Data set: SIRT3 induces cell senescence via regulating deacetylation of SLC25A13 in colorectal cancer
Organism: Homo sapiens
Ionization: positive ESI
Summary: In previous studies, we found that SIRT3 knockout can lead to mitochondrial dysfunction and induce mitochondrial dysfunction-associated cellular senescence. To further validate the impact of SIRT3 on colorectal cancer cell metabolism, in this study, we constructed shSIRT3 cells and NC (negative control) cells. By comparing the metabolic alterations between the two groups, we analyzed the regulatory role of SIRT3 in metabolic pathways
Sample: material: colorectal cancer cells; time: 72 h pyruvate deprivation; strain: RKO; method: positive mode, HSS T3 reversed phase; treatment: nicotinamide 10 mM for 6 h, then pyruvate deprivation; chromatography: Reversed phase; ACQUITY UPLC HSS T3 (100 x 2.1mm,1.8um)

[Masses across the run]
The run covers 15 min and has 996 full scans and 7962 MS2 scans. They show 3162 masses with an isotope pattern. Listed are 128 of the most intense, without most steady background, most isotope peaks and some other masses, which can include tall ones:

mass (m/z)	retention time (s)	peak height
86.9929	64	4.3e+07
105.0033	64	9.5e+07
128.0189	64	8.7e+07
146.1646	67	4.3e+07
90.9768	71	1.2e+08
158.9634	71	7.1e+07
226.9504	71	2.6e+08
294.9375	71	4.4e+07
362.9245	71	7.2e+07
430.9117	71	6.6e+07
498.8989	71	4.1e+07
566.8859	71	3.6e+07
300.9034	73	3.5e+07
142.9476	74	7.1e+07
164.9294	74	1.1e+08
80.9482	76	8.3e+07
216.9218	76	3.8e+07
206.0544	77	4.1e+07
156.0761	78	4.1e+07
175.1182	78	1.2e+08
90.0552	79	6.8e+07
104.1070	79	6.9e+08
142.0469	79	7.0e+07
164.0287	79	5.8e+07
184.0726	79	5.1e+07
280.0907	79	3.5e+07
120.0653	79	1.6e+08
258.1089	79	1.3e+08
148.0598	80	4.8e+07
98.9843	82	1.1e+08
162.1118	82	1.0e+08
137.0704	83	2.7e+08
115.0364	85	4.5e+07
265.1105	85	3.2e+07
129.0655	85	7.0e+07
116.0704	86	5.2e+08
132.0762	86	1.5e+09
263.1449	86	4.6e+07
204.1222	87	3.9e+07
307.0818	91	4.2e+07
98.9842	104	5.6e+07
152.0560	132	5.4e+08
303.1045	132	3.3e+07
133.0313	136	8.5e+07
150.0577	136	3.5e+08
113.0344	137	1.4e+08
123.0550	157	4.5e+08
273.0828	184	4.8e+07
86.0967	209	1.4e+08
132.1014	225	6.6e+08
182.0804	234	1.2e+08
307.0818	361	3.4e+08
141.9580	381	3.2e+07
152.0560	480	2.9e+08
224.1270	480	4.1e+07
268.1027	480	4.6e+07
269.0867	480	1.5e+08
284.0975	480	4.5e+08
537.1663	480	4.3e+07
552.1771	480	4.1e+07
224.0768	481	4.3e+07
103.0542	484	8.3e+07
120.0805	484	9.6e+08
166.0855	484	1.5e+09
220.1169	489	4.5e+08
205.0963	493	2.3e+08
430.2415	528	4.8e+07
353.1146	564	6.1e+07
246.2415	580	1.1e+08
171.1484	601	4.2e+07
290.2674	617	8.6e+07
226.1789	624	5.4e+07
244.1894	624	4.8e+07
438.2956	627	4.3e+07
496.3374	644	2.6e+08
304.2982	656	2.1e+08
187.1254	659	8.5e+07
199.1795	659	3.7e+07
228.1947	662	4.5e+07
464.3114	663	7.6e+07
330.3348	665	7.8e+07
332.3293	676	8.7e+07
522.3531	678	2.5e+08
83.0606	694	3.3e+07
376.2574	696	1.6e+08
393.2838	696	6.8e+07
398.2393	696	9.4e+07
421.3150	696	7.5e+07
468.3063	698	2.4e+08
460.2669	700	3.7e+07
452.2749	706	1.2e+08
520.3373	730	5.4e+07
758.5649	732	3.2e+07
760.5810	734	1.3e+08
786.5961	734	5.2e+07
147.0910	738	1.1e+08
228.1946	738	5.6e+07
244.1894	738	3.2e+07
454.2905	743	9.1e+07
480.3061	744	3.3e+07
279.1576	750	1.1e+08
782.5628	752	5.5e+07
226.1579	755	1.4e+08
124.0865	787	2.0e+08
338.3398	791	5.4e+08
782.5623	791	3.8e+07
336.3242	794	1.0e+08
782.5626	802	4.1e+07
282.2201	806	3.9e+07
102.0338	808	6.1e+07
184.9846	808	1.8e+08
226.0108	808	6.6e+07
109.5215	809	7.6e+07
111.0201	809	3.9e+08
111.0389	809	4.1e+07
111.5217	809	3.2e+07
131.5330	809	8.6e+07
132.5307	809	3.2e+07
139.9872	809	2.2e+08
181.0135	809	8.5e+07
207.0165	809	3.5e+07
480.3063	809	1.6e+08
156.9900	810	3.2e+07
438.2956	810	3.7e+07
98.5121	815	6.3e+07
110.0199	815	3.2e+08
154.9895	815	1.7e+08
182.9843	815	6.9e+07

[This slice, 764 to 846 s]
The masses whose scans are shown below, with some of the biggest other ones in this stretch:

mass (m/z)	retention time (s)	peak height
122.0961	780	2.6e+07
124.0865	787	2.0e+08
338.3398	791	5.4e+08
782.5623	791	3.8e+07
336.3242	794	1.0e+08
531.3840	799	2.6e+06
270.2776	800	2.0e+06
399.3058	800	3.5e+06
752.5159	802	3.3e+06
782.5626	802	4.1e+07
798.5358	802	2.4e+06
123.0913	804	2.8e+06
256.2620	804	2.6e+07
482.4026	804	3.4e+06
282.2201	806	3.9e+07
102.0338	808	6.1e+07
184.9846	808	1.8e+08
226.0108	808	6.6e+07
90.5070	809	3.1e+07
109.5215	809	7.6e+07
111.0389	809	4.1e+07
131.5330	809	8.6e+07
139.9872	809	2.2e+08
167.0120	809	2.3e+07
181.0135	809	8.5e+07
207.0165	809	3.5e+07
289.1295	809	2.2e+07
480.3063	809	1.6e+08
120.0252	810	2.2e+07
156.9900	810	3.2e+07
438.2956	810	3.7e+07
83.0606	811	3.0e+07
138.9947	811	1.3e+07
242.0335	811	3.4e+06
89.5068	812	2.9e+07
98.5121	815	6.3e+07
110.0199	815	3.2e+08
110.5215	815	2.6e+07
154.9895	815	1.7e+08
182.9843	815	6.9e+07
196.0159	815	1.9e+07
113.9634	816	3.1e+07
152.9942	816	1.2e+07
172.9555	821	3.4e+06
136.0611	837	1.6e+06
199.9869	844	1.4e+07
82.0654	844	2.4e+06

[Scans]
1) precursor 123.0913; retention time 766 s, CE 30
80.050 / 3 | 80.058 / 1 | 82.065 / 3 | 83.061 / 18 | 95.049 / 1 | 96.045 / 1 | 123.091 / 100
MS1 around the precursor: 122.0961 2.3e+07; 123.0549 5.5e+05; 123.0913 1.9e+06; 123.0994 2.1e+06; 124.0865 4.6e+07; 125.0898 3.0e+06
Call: Candidate ion formulas, none certain: C7H11N2+, score 0.70. Top candidate: [M+H]+ of C7H10N2. Assuming C7H11N2+: fragments: 83.061 C4H7N2+, 82.065 C5H8N+, 80.050 C5H6N+. The spectrum may be mixed.

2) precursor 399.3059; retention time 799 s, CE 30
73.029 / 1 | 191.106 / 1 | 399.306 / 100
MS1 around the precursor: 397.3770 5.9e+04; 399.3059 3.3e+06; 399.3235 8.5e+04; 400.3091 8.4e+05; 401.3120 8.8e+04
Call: Ion formula C21H44NaO5+; adduct and structure open. Another ion of the same compound would help confirm this.

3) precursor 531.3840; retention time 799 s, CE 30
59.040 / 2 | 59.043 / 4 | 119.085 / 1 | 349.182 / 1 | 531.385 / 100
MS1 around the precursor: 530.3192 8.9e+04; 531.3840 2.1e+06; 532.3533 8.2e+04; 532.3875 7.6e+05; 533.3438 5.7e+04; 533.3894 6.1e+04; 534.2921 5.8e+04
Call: Ion formula C27H56NaO8+; adduct and structure open. Another ion of the same compound would help confirm this.

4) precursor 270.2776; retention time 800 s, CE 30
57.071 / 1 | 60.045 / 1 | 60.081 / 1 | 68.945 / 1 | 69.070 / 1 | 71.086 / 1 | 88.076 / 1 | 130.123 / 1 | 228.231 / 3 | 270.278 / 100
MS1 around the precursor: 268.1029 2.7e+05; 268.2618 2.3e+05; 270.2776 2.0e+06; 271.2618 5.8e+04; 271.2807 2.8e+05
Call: C17H36NO+; most likely C17H35NO as [M+H]+. No structure assigned. Confidence 0.95. Class: Fatty Acyls.
Possible structures for C17H35NO [M+H]+ (probability):
  N-propyltetradecanamide, CCCCCCCCCCCCCC(=O)NCCC: 0.14
  none of these: 0.86
Fragment ions:
  270.278 = C17H36NO+ (precursor)
  228.231 = C14H30NO+ loss of C3H6
  130.123 = C7H16NO+
  88.076 = C4H10NO+
  71.086 = C5H11+
  69.070 = C5H9+
  60.081 = C3H10N+
  60.045 = C2H6NO+
  57.071 = C4H9+

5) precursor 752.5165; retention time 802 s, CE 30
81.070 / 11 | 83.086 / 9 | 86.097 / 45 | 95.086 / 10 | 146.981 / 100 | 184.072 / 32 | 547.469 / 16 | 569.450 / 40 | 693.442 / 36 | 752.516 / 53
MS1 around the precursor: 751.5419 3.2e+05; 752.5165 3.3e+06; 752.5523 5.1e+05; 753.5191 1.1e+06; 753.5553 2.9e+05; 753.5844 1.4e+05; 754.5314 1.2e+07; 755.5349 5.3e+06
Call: C40H76NNaO8P+; most likely C40H76NO8P as [M+Na]+. No structure assigned. Confidence 0.82. Class: Glycerophospholipids.
Fragment ions:
  752.516 = C40H76NNaO8P+ (precursor)
  547.469 = C33H64NaO4+
  146.981 = C2H5NaO4P+
  95.086 = C7H11+
  86.097 = C5H12N+
  83.086 = C6H11+
  81.070 = C6H9+

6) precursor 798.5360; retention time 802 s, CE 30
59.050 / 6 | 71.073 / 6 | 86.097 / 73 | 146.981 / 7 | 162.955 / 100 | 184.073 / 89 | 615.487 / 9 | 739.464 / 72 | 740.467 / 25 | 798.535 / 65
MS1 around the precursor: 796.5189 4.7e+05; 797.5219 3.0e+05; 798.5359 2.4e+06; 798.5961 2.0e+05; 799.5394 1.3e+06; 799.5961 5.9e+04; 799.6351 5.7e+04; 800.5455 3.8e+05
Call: Neutral losses: C3H9N to 739.464. By mass alone: 86.097 C5H12N+.

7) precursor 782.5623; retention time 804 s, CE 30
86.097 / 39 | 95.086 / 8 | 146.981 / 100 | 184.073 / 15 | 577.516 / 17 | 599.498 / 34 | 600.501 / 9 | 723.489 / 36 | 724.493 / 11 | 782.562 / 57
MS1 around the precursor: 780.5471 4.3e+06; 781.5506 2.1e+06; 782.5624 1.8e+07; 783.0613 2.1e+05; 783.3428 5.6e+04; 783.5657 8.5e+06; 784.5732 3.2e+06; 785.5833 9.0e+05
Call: [M+Na]+ of PC 34:1, C42H82NO8P. Confidence 0.93.
Fragment ions:
  782.562 = C42H82NNaO8P+ (precursor)
  146.981 = C2H5NaO4P+
  95.086 = C7H11+
  86.097 = C5H12N+

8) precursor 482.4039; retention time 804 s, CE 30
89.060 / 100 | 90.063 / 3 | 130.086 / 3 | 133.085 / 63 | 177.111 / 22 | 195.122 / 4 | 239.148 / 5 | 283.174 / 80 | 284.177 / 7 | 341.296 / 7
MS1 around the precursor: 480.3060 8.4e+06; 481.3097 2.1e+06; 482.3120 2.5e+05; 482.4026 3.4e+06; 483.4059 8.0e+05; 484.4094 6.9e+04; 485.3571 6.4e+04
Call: C25H56NO7+; most likely C25H52O7 as [M+NH4]+. No structure assigned. Confidence 0.88. Class: Organooxygen compounds.
Possible structures for C25H52O7 [M+NH4]+ (probability):
  CCCCCCCCCCCCCOCCOCCOCCOCCOCCOCCO: 0.27
  CCCCCCCCCCCC(C)OCCOCCOCCOCCOCCOCCO (in silico): 0.08
  none of these: 0.65
Fragment ions:
  283.174 = C12H27O7+
  239.148 = C10H23O6+
  195.122 = C8H19O5+

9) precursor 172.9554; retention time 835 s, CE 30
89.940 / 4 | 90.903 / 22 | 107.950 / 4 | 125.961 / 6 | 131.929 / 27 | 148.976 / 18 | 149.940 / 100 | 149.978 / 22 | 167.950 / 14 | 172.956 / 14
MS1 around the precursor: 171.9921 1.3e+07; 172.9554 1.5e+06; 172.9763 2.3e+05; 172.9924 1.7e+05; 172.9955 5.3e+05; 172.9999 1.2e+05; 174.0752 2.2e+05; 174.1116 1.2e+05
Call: Likely inorganic or metal-containing ion. Confidence 0.80.

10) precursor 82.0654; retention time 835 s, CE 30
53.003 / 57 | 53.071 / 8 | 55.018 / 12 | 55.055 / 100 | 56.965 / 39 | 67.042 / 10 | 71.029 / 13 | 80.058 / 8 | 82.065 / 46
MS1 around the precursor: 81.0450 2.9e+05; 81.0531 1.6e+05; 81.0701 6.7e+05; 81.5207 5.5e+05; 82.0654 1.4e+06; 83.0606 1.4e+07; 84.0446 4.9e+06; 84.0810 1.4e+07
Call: Neutral losses: HCN to 55.055.

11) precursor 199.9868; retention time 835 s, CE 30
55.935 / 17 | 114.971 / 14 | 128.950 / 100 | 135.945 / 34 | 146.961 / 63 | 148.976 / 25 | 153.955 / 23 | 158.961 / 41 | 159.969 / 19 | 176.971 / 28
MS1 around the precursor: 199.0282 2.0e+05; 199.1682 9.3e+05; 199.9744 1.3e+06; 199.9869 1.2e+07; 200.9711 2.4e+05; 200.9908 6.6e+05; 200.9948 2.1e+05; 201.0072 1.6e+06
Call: Likely inorganic or metal-containing ion. Confidence 0.80.

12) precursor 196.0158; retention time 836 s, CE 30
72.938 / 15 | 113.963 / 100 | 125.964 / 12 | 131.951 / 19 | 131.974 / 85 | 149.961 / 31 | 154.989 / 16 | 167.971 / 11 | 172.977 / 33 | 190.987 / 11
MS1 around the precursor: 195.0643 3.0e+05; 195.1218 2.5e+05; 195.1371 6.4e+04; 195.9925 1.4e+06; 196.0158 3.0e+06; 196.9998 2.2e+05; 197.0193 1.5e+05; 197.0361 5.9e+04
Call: Likely inorganic or metal-containing ion. Confidence 0.80.

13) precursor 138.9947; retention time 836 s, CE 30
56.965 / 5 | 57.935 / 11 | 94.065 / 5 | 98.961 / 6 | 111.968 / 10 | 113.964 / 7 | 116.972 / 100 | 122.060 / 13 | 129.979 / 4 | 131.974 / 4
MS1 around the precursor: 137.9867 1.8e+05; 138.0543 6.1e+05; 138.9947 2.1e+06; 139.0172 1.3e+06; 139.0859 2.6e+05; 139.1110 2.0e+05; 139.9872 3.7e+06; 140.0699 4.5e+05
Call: Likely inorganic or metal-containing ion. Confidence 0.80. The spectrum may be mixed.

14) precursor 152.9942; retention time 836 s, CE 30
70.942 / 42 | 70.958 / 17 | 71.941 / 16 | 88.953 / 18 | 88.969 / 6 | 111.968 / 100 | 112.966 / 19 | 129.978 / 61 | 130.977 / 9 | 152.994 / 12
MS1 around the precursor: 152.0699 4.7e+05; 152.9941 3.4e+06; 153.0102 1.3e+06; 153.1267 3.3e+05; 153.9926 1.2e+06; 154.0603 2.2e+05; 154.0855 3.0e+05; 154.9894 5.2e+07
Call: Likely inorganic or metal-containing ion. Confidence 0.80.

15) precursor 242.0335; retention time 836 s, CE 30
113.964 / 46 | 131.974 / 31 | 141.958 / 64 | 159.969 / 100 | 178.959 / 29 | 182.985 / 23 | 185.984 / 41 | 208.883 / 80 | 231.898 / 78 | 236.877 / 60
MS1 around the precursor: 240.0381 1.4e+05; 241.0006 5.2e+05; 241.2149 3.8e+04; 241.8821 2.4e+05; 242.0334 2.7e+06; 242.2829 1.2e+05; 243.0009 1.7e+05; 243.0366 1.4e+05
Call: Likely inorganic or metal-containing ion. Confidence 0.80.

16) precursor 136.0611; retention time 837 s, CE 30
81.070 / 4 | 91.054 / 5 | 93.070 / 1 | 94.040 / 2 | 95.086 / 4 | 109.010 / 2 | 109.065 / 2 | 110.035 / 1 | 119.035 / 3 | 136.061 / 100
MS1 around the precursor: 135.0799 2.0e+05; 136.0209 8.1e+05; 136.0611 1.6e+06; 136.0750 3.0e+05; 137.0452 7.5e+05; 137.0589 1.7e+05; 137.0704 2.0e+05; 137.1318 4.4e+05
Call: Ion formula C5H6N5+; adduct and structure open.

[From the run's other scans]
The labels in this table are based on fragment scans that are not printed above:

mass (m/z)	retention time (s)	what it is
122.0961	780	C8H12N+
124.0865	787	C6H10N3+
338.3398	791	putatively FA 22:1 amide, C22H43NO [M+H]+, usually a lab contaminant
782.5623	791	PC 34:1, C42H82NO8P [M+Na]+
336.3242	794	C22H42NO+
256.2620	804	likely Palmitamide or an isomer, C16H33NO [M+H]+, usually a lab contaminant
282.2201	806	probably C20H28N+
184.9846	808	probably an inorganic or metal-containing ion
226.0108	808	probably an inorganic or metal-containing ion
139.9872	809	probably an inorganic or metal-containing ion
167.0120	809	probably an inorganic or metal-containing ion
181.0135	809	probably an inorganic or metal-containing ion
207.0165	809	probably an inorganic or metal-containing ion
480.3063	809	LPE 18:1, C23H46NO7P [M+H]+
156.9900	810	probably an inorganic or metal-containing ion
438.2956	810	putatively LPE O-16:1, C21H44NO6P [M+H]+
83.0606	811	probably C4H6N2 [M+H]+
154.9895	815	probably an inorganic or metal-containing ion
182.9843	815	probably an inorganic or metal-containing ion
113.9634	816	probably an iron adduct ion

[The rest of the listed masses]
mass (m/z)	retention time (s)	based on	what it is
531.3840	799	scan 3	probably C27H56NaO8+, in a PEG-type series, so probably a contaminant
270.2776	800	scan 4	probably C17H35NO [M+H]+
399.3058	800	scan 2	probably C21H44NaO5+, in a PEG-type series, so probably a contaminant
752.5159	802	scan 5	probably C40H76NO8P [M+Na]+
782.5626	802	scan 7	PC 34:1, C42H82NO8P [M+Na]+
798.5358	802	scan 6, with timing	probably [M+K]+ of the molecule that gives 782.5626 (PC 34:1)
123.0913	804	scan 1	unknown
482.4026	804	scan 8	probably C25H52O7 [M+NH4]+, in a PEG-type series, so probably a contaminant
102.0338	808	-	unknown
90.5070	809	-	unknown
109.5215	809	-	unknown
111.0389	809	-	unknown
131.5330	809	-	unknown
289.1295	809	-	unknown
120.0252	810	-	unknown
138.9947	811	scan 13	probably an inorganic or metal-containing ion
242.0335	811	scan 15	probably an inorganic or metal-containing ion
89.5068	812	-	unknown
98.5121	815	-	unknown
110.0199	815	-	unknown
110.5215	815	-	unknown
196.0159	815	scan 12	probably an inorganic or metal-containing ion
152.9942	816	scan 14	probably an inorganic or metal-containing ion
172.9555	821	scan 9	probably an inorganic or metal-containing ion
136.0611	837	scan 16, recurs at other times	probably C5H6N5+ (perhaps background, or a peak's tail)
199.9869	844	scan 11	probably an inorganic or metal-containing ion
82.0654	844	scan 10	unknown

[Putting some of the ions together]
- At 802 s, 2 masses probably come from one molecule, PC 34:1 (C42H82NO8P): 782.5626 [M+Na]+ and 798.5358 [M+K]+.